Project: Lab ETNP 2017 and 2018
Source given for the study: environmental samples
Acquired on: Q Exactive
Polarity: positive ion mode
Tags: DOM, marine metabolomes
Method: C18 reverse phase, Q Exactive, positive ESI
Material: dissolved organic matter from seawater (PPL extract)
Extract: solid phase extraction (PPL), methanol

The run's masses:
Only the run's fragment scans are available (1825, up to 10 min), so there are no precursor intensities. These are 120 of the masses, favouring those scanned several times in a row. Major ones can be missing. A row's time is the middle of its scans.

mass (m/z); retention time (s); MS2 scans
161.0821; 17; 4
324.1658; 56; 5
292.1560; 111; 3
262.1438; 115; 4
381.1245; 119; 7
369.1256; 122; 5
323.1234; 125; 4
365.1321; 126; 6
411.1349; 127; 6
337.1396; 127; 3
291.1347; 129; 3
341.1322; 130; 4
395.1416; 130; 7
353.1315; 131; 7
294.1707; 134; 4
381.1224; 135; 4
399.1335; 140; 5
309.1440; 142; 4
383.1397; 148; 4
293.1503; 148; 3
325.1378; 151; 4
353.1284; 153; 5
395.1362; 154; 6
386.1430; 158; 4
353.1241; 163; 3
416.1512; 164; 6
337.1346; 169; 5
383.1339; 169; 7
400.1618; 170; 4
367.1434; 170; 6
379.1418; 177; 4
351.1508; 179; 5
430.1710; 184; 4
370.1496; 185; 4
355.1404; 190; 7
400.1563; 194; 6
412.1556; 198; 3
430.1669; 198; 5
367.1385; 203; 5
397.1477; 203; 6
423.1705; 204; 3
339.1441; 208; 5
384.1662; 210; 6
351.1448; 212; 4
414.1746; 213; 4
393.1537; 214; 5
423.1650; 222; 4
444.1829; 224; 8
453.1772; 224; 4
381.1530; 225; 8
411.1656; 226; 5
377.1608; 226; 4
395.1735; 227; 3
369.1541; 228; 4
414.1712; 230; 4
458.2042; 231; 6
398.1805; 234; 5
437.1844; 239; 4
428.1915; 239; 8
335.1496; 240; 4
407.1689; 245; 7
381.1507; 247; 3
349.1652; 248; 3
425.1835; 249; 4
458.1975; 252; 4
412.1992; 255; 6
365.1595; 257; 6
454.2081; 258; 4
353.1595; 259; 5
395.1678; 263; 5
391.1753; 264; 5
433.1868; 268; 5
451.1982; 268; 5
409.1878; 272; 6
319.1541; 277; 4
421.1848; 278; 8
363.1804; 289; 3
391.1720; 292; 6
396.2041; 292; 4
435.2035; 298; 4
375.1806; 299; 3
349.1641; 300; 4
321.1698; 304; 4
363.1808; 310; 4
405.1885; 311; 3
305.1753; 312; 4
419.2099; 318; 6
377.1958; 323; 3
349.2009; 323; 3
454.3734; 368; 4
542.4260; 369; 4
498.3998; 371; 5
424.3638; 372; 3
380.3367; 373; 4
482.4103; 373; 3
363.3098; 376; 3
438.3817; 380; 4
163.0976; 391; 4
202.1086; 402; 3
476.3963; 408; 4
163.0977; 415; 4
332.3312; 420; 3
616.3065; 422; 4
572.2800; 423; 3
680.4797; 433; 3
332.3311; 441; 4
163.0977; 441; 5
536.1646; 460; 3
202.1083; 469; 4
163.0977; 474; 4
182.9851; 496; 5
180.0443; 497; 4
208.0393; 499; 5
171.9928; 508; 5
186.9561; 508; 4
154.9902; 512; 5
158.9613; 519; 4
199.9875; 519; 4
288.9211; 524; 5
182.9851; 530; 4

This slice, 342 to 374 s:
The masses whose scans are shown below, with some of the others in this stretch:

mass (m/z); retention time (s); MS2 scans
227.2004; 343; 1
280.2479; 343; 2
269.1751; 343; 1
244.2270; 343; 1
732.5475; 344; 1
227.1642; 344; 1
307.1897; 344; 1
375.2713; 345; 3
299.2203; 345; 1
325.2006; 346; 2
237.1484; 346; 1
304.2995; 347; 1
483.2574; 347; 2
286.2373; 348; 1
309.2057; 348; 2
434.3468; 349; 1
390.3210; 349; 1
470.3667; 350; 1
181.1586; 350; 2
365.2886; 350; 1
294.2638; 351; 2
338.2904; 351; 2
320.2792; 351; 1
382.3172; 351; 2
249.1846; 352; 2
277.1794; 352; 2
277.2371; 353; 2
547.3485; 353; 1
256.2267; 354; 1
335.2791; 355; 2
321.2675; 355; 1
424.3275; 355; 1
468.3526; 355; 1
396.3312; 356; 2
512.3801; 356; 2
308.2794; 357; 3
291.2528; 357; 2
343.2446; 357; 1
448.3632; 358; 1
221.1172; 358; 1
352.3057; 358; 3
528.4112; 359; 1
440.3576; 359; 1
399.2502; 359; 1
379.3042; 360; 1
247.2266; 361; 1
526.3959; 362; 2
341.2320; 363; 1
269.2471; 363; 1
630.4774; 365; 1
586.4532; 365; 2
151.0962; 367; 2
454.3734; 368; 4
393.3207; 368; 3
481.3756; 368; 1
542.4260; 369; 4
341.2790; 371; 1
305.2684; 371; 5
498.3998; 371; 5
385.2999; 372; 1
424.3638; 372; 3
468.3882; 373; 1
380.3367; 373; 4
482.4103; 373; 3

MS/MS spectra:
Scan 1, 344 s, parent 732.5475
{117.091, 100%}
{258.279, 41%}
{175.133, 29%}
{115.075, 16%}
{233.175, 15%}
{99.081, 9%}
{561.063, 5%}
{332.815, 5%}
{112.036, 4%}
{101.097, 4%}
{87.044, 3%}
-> Ion formula C36H78NO13+; adduct and structure open. Likely class: Organooxygen compounds.
Peak formulas, by exact mass: m/z 258.279 C16H36NO+ | m/z 233.175 C12H25O4+ | m/z 175.133 C9H19O3+ | m/z 117.091 C6H13O2+ | m/z 115.075 C6H11O2+ | m/z 101.097 C6H13O+ | m/z 99.081 C6H11O+

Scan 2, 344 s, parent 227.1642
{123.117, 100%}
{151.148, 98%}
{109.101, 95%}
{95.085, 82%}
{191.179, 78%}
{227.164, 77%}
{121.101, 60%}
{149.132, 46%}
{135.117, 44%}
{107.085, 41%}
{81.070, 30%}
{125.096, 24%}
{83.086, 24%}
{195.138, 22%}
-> Likely formula C13H22O3 ([M+H]+, ion C13H23O3+).
Peak formulas, by exact mass: m/z 227.164 C13H23O3+ (precursor) | m/z 195.138 C12H19O2+ loss of CH4O | m/z 151.148 C11H19+ loss of C2H4O3 | m/z 149.132 C11H17+ loss of C2H6O3 | m/z 135.117 C10H15+ loss of C3H8O3 | m/z 125.096 C8H13O+ | m/z 123.117 C9H15+ | m/z 121.101 C9H13+ | m/z 109.101 C8H13+ | m/z 107.085 C8H11+ | m/z 95.085 C7H11+ | m/z 83.086 C6H11+ | m/z 81.070 C6H9+

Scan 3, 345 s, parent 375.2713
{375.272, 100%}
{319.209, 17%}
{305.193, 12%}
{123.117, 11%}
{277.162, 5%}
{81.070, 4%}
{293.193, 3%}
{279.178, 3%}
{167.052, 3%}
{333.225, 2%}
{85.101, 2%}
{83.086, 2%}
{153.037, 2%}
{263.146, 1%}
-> Tentative formulas, best first: C24H39OS+ 0.49. Losses from the precursor: C3H6 to 333.225, C4H8 to 319.209. Small ions: 123.117 C9H15+, 85.101 C6H13+, 83.086 C6H11+, 81.070 C6H9+.

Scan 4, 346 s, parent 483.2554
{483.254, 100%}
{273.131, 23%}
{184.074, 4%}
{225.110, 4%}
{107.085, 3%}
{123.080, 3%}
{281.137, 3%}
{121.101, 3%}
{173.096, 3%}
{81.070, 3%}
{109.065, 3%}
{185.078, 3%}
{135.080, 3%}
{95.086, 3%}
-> Best ion formula, uncertain: C23H40NaO9+. Another ion of the same compound would help confirm this.
Peak formulas, by exact mass: m/z 483.254 C23H40NaO9+ (precursor) | m/z 281.137 C15H21O5+ | m/z 273.131 C11H22NaO6+ | m/z 225.110 C10H18NaO4+ | m/z 185.078 C7H14NaO4+ | m/z 173.096 C12H13O+ | m/z 135.080 C9H11O+ | m/z 123.080 C8H11O+ | m/z 121.101 C9H13+ | m/z 109.065 C7H9O+ | m/z 107.085 C8H11+ | m/z 95.086 C7H11+ | m/z 81.070 C6H9+

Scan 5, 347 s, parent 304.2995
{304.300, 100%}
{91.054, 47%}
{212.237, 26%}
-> [M]+ of C21H38N: Benzododecinium, CCCCCCCCCCCC[N+](C)(C)Cc1ccccc1, or an isomer much like it.
Peak formulas, by exact mass: m/z 304.300 C21H38N+ (precursor) | m/z 212.237 C14H30N+ loss of C7H8 | m/z 91.054 C7H7+

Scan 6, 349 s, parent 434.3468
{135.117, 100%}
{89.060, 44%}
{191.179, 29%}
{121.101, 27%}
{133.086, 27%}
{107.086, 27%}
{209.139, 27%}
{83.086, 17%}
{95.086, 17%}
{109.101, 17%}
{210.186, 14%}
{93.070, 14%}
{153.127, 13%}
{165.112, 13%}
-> Likely formula C23H44O6 ([M+NH4]+, ion C23H48NO6+).
Peak formulas, by exact mass: m/z 210.186 C13H24NO+ | m/z 209.139 C9H21O5+ | m/z 191.179 C14H23+ | m/z 165.112 C7H17O4+ | m/z 153.127 C10H17O+ | m/z 135.117 C10H15+ | m/z 121.101 C9H13+ | m/z 109.101 C8H13+ | m/z 107.086 C8H11+ | m/z 95.086 C7H11+ | m/z 93.070 C7H9+ | m/z 83.086 C6H11+

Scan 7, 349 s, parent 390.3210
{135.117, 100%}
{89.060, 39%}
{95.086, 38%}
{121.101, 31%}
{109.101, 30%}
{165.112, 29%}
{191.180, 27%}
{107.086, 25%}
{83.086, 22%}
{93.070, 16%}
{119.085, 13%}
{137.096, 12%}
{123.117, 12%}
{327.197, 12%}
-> Likely formula C21H40O5 ([M+NH4]+, ion C21H44NO5+).
Peak formulas, by exact mass: m/z 191.180 C14H23+ | m/z 165.112 C7H17O4+ | m/z 137.096 C9H13O+ | m/z 135.117 C10H15+ | m/z 123.117 C9H15+ | m/z 121.101 C9H13+ | m/z 119.085 C9H11+ | m/z 109.101 C8H13+ | m/z 107.086 C8H11+ | m/z 95.086 C7H11+ | m/z 93.070 C7H9+ | m/z 83.086 C6H11+

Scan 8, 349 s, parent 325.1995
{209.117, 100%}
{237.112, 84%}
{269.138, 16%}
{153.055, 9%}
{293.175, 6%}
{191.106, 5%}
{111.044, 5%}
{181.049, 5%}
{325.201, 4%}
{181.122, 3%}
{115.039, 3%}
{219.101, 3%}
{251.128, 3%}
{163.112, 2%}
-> Likely formula C18H28O5 ([M+H]+, ion C18H29O5+).
Peak formulas, by exact mass: m/z 325.201 C18H29O5+ (precursor) | m/z 293.175 C17H25O4+ loss of CH4O | m/z 269.138 C14H21O5+ loss of C4H8 | m/z 237.112 C13H17O4+ loss of C5H12O | m/z 209.117 C12H17O3+ | m/z 191.106 C12H15O2+ | m/z 181.049 C9H9O4+ | m/z 153.055 C8H9O3+ | m/z 111.044 C6H7O2+

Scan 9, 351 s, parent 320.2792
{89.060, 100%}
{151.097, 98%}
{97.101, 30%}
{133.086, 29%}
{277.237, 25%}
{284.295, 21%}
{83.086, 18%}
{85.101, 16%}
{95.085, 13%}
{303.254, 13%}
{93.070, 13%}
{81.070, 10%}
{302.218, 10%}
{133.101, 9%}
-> Ion formula C17H38NO4+; adduct and structure open.
Possible structures for C17H34O4 [M+NH4]+ (probability): CCCCCCCCCC=COCCOCCOCCO (in silico) 10% | not listed 90%
Peak formulas, by exact mass: m/z 303.254 C17H35O4+ loss of NH3 | m/z 277.237 C15H33O4+ loss of C2H5N | m/z 151.097 C6H15O4+ | m/z 133.101 C10H13+ | m/z 97.101 C7H13+ | m/z 95.085 C7H11+ | m/z 93.070 C7H9+ | m/z 85.101 C6H13+ | m/z 83.086 C6H11+ | m/z 81.070 C6H9+

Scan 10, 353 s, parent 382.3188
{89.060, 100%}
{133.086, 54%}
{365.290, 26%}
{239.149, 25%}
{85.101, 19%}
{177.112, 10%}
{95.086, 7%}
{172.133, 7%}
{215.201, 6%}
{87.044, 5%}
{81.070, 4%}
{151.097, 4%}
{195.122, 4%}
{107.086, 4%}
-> Small ions: 172.133 C9H18NO2+, 133.086 C6H13O3+, 95.086 C7H11+, 89.060 C4H9O2+, 87.044 C4H7O2+, 85.101 C6H13+.

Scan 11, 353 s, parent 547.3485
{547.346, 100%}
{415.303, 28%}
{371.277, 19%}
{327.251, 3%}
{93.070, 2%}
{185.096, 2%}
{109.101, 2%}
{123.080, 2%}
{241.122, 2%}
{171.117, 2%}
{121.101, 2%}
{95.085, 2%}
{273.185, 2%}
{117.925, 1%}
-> Tentative formulas, best first: C29H47N4O6+ 0.14. Small ions: 171.117 C13H15+, 121.101 C9H13+, 109.101 C8H13+, 95.085 C7H11+, 93.070 C7H9+.

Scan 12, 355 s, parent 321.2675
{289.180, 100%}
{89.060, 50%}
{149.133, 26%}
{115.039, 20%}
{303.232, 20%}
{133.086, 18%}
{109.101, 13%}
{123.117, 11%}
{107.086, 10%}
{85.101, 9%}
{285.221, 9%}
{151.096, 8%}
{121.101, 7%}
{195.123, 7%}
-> Small ions: 121.101 C9H13+, 115.039 C5H7O3+, 109.101 C8H13+, 107.086 C8H11+, 89.060 C4H9O2+, 85.101 C6H13+.

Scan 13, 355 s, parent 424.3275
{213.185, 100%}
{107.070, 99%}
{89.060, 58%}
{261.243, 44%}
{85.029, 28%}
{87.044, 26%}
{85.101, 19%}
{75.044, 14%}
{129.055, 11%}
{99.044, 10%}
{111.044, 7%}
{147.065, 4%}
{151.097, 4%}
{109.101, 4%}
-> Likely formula C21H42O7 ([M+NH4]+, ion C21H46NO7+).
Peak formulas, by exact mass: m/z 261.243 C15H33O3+ | m/z 213.185 C13H25O2+ | m/z 151.097 C6H15O4+ | m/z 147.065 C6H11O4+ | m/z 129.055 C6H9O3+ | m/z 111.044 C6H7O2+ | m/z 107.070 C4H11O3+ | m/z 99.044 C5H7O2+ | m/z 89.060 C4H9O2+ | m/z 87.044 C4H7O2+ | m/z 85.101 C6H13+ | m/z 85.029 C4H5O2+ | m/z 75.044 C3H7O2+

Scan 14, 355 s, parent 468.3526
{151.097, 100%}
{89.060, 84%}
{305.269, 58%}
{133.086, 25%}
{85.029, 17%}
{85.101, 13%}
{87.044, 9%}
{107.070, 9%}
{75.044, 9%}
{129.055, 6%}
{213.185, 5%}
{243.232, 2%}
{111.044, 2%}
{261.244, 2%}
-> Likely formula C23H46O8 ([M+NH4]+, ion C23H50NO8+). Likely class: Organooxygen compounds.
Peak formulas, by exact mass: m/z 305.269 C17H37O4+ | m/z 213.185 C13H25O2+ | m/z 151.097 C6H15O4+ | m/z 133.086 C6H13O3+ | m/z 129.055 C6H9O3+ | m/z 107.070 C4H11O3+ | m/z 89.060 C4H9O2+ | m/z 87.044 C4H7O2+ | m/z 85.101 C6H13+ | m/z 85.029 C4H5O2+ | m/z 75.044 C3H7O2+

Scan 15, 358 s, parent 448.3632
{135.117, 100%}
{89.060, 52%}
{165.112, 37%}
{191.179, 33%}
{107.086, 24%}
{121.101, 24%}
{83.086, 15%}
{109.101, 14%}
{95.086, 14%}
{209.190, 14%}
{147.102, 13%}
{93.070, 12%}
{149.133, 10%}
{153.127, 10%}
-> Likely formula C24H46O6 ([M+NH4]+, ion C24H50NO6+).
Peak formulas, by exact mass: m/z 209.190 C14H25O+ | m/z 191.179 C14H23+ | m/z 165.112 C7H17O4+ | m/z 153.127 C10H17O+ | m/z 149.133 C11H17+ | m/z 147.102 C7H15O3+ | m/z 135.117 C10H15+ | m/z 121.101 C9H13+ | m/z 109.101 C8H13+ | m/z 107.086 C8H11+ | m/z 95.086 C7H11+ | m/z 93.070 C7H9+ | m/z 83.086 C6H11+

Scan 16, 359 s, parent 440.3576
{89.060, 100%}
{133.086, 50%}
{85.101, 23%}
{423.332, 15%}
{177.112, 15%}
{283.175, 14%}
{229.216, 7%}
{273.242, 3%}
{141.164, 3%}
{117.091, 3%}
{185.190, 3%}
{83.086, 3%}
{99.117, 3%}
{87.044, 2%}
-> Likely formula C22H46O7 ([M+NH4]+, ion C22H50NO7+). Likely class: Organooxygen compounds.
Possible structures for C22H46O7 [M+NH4]+ (probability): CCCCCCCCCCOCCOCCOCCOCCOCCOCCO 45% | CC(C)CCCCCCCOCCOCCOCCOCCOCCOCCO 6% | not listed 49%
Peak formulas, by exact mass: m/z 423.332 C22H47O7+ loss of NH3 | m/z 283.175 C12H27O7+ | m/z 229.216 C14H29O2+ | m/z 177.112 C8H17O4+ | m/z 133.086 C6H13O3+ | m/z 89.060 C4H9O2+ | m/z 85.101 C6H13+

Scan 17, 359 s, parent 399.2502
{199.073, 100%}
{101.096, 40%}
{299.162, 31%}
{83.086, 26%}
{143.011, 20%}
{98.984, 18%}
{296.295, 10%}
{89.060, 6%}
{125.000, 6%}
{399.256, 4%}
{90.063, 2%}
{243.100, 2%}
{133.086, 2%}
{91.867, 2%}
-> Formula C18H39O7P, ion [M+H]+. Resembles Tri(butoxyethyl)phosphate (C(CCC)OCCOP(=O)(OCCOCCCC)OCCOCCCC) but not peak for peak; possibly an isomer. (Organic acids and derivatives > Organic phosphoric acids and derivatives).
Peak formulas, by exact mass: m/z 299.162 C12H28O6P+ | m/z 243.100 C8H20O6P+ | m/z 199.073 C6H16O5P+ | m/z 143.011 C2H8O5P+ | m/z 125.000 C2H6O4P+ | m/z 101.096 C6H13O+ | m/z 98.984 H4O4P+ | m/z 83.086 C6H11+

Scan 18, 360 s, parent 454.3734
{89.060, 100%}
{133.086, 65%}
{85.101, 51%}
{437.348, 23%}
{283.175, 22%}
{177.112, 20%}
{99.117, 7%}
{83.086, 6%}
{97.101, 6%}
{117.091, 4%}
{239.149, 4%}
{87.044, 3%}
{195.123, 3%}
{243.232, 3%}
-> Tentatively CCCCCCCCCCCOCCOCCOCCOCCOCCOCCO or a related isomer (C23H48O7, [M+NH4]+). Likely class: Organooxygen compounds.
Peak formulas, by exact mass: m/z 437.348 C23H49O7+ loss of NH3 | m/z 283.175 C12H27O7+ | m/z 177.112 C8H17O4+ | m/z 133.086 C6H13O3+ | m/z 117.091 C6H13O2+ | m/z 99.117 C7H15+ | m/z 97.101 C7H13+ | m/z 89.060 C4H9O2+ | m/z 85.101 C6H13+ | m/z 83.086 C6H11+

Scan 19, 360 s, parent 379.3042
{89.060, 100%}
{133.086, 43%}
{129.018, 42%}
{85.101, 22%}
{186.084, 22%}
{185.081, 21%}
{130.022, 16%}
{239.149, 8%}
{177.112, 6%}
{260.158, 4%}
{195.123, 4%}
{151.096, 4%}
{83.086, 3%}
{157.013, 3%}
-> Tentatively 2-[2-[2-[2-(2-decoxyethoxy)ethoxy]ethoxy]ethoxy]ethanol, CCCCCCCCCCOCCOCCOCCOCCOCCO or a related isomer (C20H42O6, [M+H]+). Likely class: Organooxygen compounds.
Peak formulas, by exact mass: m/z 239.149 C10H23O6+ | m/z 195.123 C8H19O5+ | m/z 177.112 C8H17O4+ | m/z 133.086 C6H13O3+ | m/z 89.060 C4H9O2+ | m/z 85.101 C6H13+

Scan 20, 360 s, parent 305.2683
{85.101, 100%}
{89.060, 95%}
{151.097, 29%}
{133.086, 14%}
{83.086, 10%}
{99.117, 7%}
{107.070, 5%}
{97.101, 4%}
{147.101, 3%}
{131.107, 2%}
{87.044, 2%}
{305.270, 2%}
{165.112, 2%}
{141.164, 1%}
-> Ion formula C17H37O4+; adduct and structure open.
Peak formulas, by exact mass: m/z 305.270 C17H37O4+ (precursor) | m/z 151.097 C6H15O4+ | m/z 107.070 C4H11O3+ | m/z 99.117 C7H15+ | m/z 97.101 C7H13+ | m/z 85.101 C6H13+ | m/z 83.086 C6H11+

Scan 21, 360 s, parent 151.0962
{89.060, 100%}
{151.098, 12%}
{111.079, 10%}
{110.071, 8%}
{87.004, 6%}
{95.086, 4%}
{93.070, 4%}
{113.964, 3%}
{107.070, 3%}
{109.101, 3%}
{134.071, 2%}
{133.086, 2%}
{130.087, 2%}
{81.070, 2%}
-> Ion formula C6H15O4+; adduct and structure open. Likely class: Organooxygen compounds. Possibly formed in the source.
Peak formulas, by exact mass: m/z 151.098 C6H15O4+ (precursor) | m/z 89.060 C4H9O2+ loss of C2H6O2

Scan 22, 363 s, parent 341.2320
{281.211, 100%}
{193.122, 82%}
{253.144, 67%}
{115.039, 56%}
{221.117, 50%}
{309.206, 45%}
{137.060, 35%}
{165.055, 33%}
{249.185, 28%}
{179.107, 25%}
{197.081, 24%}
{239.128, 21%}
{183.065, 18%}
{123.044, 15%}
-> Likely formula C19H32O5 ([M+H]+, ion C19H33O5+).
Peak formulas, by exact mass: m/z 309.206 C18H29O4+ loss of CH4O | m/z 281.211 C17H29O3+ loss of C2H4O2 | m/z 253.144 C14H21O4+ loss of C5H12O | m/z 249.185 C16H25O2+ loss of C3H8O3 | m/z 239.128 C13H19O4+ | m/z 197.081 C10H13O4+ | m/z 193.122 C12H17O2+ | m/z 183.065 C9H11O4+ | m/z 179.107 C11H15O2+ | m/z 165.055 C9H9O3+ | m/z 137.060 C8H9O2+ | m/z 123.044 C7H7O2+ | m/z 115.039 C5H7O3+

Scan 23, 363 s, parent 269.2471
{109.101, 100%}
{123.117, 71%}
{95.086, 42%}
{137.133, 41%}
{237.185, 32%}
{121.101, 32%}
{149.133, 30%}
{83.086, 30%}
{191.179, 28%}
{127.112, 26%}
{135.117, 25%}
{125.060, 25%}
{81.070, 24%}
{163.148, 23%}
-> Likely formula C17H32O2 ([M+H]+, ion C17H33O2+).
Peak formulas, by exact mass: m/z 191.179 C14H23+ | m/z 137.133 C10H17+ | m/z 135.117 C10H15+ | m/z 127.112 C8H15O+ | m/z 123.117 C9H15+ | m/z 121.101 C9H13+ | m/z 109.101 C8H13+ | m/z 95.086 C7H11+ | m/z 83.086 C6H11+ | m/z 81.070 C6H9+

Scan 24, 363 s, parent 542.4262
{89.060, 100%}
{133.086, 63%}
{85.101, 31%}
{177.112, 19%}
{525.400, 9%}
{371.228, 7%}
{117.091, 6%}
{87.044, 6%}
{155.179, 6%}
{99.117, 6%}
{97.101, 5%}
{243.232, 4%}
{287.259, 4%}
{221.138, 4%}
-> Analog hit: Polidocanol | CCCCCCCCCCCCOCCOCCOCCOCCOCCOCCOCCOCCOCCO | [M+NH4]+ | delta -58.0419 | -C3H6O. Ion C27H60NO9+, neutral C27H56O9. The link is tentative.
Peak formulas, by exact mass: m/z 525.400 C27H57O9+ loss of NH3 | m/z 371.228 C16H35O9+ | m/z 243.232 C15H31O2+ | m/z 221.138 C10H21O5+ | m/z 177.112 C8H17O4+ | m/z 155.179 C11H23+ | m/z 133.086 C6H13O3+ | m/z 117.091 C6H13O2+ | m/z 99.117 C7H15+ | m/z 97.101 C7H13+ | m/z 89.060 C4H9O2+ | m/z 87.044 C4H7O2+ | m/z 85.101 C6H13+

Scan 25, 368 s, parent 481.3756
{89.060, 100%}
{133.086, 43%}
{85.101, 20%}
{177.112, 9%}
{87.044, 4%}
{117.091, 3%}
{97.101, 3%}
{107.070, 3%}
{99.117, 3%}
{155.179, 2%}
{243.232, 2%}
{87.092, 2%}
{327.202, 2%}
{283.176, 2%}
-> Ion formula C25H53O8+; adduct and structure open. Likely class: Organooxygen compounds.
Peak formulas, by exact mass: m/z 177.112 C8H17O4+ | m/z 133.086 C6H13O3+ | m/z 89.060 C4H9O2+ | m/z 85.101 C6H13+

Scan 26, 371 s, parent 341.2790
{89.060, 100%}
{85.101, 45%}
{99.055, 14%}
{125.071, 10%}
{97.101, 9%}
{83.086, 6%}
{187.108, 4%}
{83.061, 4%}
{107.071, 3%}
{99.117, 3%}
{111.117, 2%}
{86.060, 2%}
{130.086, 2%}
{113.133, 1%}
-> Formula C19H36N2O3 ([M+H]+), rings plus double bonds: 3. No structure assigned.
Peak formulas, by exact mass: m/z 125.071 C6H9N2O+ | m/z 99.055 C4H7N2O+ | m/z 97.101 C7H13+ | m/z 85.101 C6H13+ | m/z 83.086 C6H11+

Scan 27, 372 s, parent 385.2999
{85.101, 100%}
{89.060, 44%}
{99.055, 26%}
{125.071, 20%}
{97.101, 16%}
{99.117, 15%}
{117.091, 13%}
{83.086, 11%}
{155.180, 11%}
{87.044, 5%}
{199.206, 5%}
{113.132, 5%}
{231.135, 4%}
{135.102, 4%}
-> Small ions: 155.180 C11H23+, 125.071 C6H9N2O+, 117.091 C6H13O2+, 99.117 C7H15+, 99.055 C4H7N2O+, 97.101 C7H13+, 89.060 C4H9O2+, 87.044 C4H7O2+, 85.101 C6H13+, 83.086 C6H11+.

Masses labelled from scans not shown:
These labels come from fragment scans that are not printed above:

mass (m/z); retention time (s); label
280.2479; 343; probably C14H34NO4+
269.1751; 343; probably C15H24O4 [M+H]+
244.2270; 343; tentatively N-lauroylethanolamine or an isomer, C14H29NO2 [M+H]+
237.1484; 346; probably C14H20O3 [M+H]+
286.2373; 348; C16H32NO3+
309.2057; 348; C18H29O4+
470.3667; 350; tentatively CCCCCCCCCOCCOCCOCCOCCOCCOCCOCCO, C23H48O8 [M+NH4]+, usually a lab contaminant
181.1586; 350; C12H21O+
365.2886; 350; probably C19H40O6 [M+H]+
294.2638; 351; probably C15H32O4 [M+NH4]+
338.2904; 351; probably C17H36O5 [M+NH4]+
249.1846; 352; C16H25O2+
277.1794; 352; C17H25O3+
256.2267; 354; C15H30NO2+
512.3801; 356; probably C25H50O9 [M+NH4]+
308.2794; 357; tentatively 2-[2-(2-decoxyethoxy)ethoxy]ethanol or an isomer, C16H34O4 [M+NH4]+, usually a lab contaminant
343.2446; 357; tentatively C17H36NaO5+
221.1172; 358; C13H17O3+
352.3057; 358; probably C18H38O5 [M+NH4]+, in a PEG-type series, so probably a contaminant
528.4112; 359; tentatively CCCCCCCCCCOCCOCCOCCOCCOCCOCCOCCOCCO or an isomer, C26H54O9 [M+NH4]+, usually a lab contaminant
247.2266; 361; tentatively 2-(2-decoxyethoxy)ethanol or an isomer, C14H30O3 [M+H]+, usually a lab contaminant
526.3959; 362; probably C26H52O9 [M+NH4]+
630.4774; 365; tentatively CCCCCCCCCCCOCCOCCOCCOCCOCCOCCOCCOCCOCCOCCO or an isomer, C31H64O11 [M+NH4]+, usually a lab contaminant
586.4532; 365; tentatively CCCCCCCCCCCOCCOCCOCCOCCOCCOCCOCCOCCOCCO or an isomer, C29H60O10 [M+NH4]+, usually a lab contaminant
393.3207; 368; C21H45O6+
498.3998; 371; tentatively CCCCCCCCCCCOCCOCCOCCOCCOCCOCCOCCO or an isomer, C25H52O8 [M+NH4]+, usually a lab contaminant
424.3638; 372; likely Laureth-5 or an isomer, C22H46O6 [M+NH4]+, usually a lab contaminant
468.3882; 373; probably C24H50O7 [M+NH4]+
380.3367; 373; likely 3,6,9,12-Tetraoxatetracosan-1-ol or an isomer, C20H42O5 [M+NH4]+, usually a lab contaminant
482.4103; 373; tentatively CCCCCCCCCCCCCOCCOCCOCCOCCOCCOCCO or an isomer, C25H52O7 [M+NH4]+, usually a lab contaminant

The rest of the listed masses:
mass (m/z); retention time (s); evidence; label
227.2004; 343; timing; probably [M+H-NH3]+ of the molecule that gives 244.2270 (tentatively N-lauroylethanolamine or an isomer)
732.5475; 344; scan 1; C36H78NO13+
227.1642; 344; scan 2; probably C13H22O3 [M+H]+
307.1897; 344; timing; probably [M+H-H2O]+ of the molecule that gives 325.2006 (C18H28O5)
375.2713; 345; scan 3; unknown
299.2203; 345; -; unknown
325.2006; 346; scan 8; probably C18H28O5 [M+H]+
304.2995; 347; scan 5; Benzododecinium or an isomer, C21H38N [M]+, usually a lab contaminant
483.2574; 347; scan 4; tentatively C23H40NaO9+
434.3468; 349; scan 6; probably C23H44O6 [M+NH4]+
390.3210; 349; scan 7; probably C21H40O5 [M+NH4]+
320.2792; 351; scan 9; C17H38NO4+
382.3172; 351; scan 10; unknown
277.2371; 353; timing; probably [M+H]+ of the molecule that gives 294.2638 (C15H32O4)
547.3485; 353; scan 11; unknown
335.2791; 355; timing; probably [M+H]+ of the molecule that gives 352.3057 (C18H38O5), in a PEG-type series, so probably a contaminant
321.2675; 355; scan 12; unknown
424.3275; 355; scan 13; probably C21H42O7 [M+NH4]+
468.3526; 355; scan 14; probably C23H46O8 [M+NH4]+
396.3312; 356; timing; probably [M+NH4]+ of the molecule that gives 379.3042 (C20H42O6), usually a lab contaminant
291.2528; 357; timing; probably [M+H]+ of the molecule that gives 308.2794 (tentatively 2-[2-(2-decoxyethoxy)ethoxy]ethanol or an isomer), usually a lab contaminant
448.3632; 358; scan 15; probably C24H46O6 [M+NH4]+
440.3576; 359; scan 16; probably C22H46O7 [M+NH4]+, in a PEG-type series, so probably a contaminant
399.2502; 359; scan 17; tentatively Tri(butoxyethyl)phosphate or an isomer, C18H39O7P [M+H]+, usually a lab contaminant
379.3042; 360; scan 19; tentatively 2-[2-[2-[2-(2-decoxyethoxy)ethoxy]ethoxy]ethoxy]ethanol or an isomer, C20H42O6 [M+H]+, usually a lab contaminant
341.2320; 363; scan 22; probably C19H32O5 [M+H]+
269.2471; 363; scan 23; probably C17H32O2 [M+H]+
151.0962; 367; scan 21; C6H15O4+
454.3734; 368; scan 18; tentatively CCCCCCCCCCCOCCOCCOCCOCCOCCOCCO or an isomer, C23H48O7 [M+NH4]+, usually a lab contaminant
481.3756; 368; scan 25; C25H53O8+
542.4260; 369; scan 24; probably C27H56O9 [M+NH4]+, in a PEG-type series, so probably a contaminant
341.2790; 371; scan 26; probably C19H36N2O3 [M+H]+
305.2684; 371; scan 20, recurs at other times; C17H37O4+ (perhaps background, or a peak's tail)
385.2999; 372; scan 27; unknown

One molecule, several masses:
- At 343 s, 2 masses probably come from one molecule, tentatively N-lauroylethanolamine or an isomer (C14H29NO2): 244.2270 [M+H]+ and 227.2004 [M+H-NH3]+.
- At 346 s, 2 masses probably come from one molecule, C18H28O5: 325.2006 [M+H]+ and 307.1897 [M+H-H2O]+.
- At 351 s, 2 masses probably come from one molecule, C15H32O4: 294.2638 [M+NH4]+ and 277.2371 [M+H]+.
- At 357 s, 2 masses probably come from one molecule, tentatively 2-[2-(2-decoxyethoxy)ethoxy]ethanol or an isomer (C16H34O4), usually a lab contaminant: 308.2794 [M+NH4]+ and 291.2528 [M+H]+.
- At 358 s, 2 masses probably come from one molecule, C18H38O5, in a PEG-type series, so probably a contaminant: 352.3057 [M+NH4]+ and 335.2791 [M+H]+.
- At 360 s, 2 masses probably come from one molecule, tentatively 2-[2-[2-[2-(2-decoxyethoxy)ethoxy]ethoxy]ethoxy]ethanol or an isomer (C20H42O6), usually a lab contaminant: 379.3042 [M+H]+ and 396.3312 [M+NH4]+.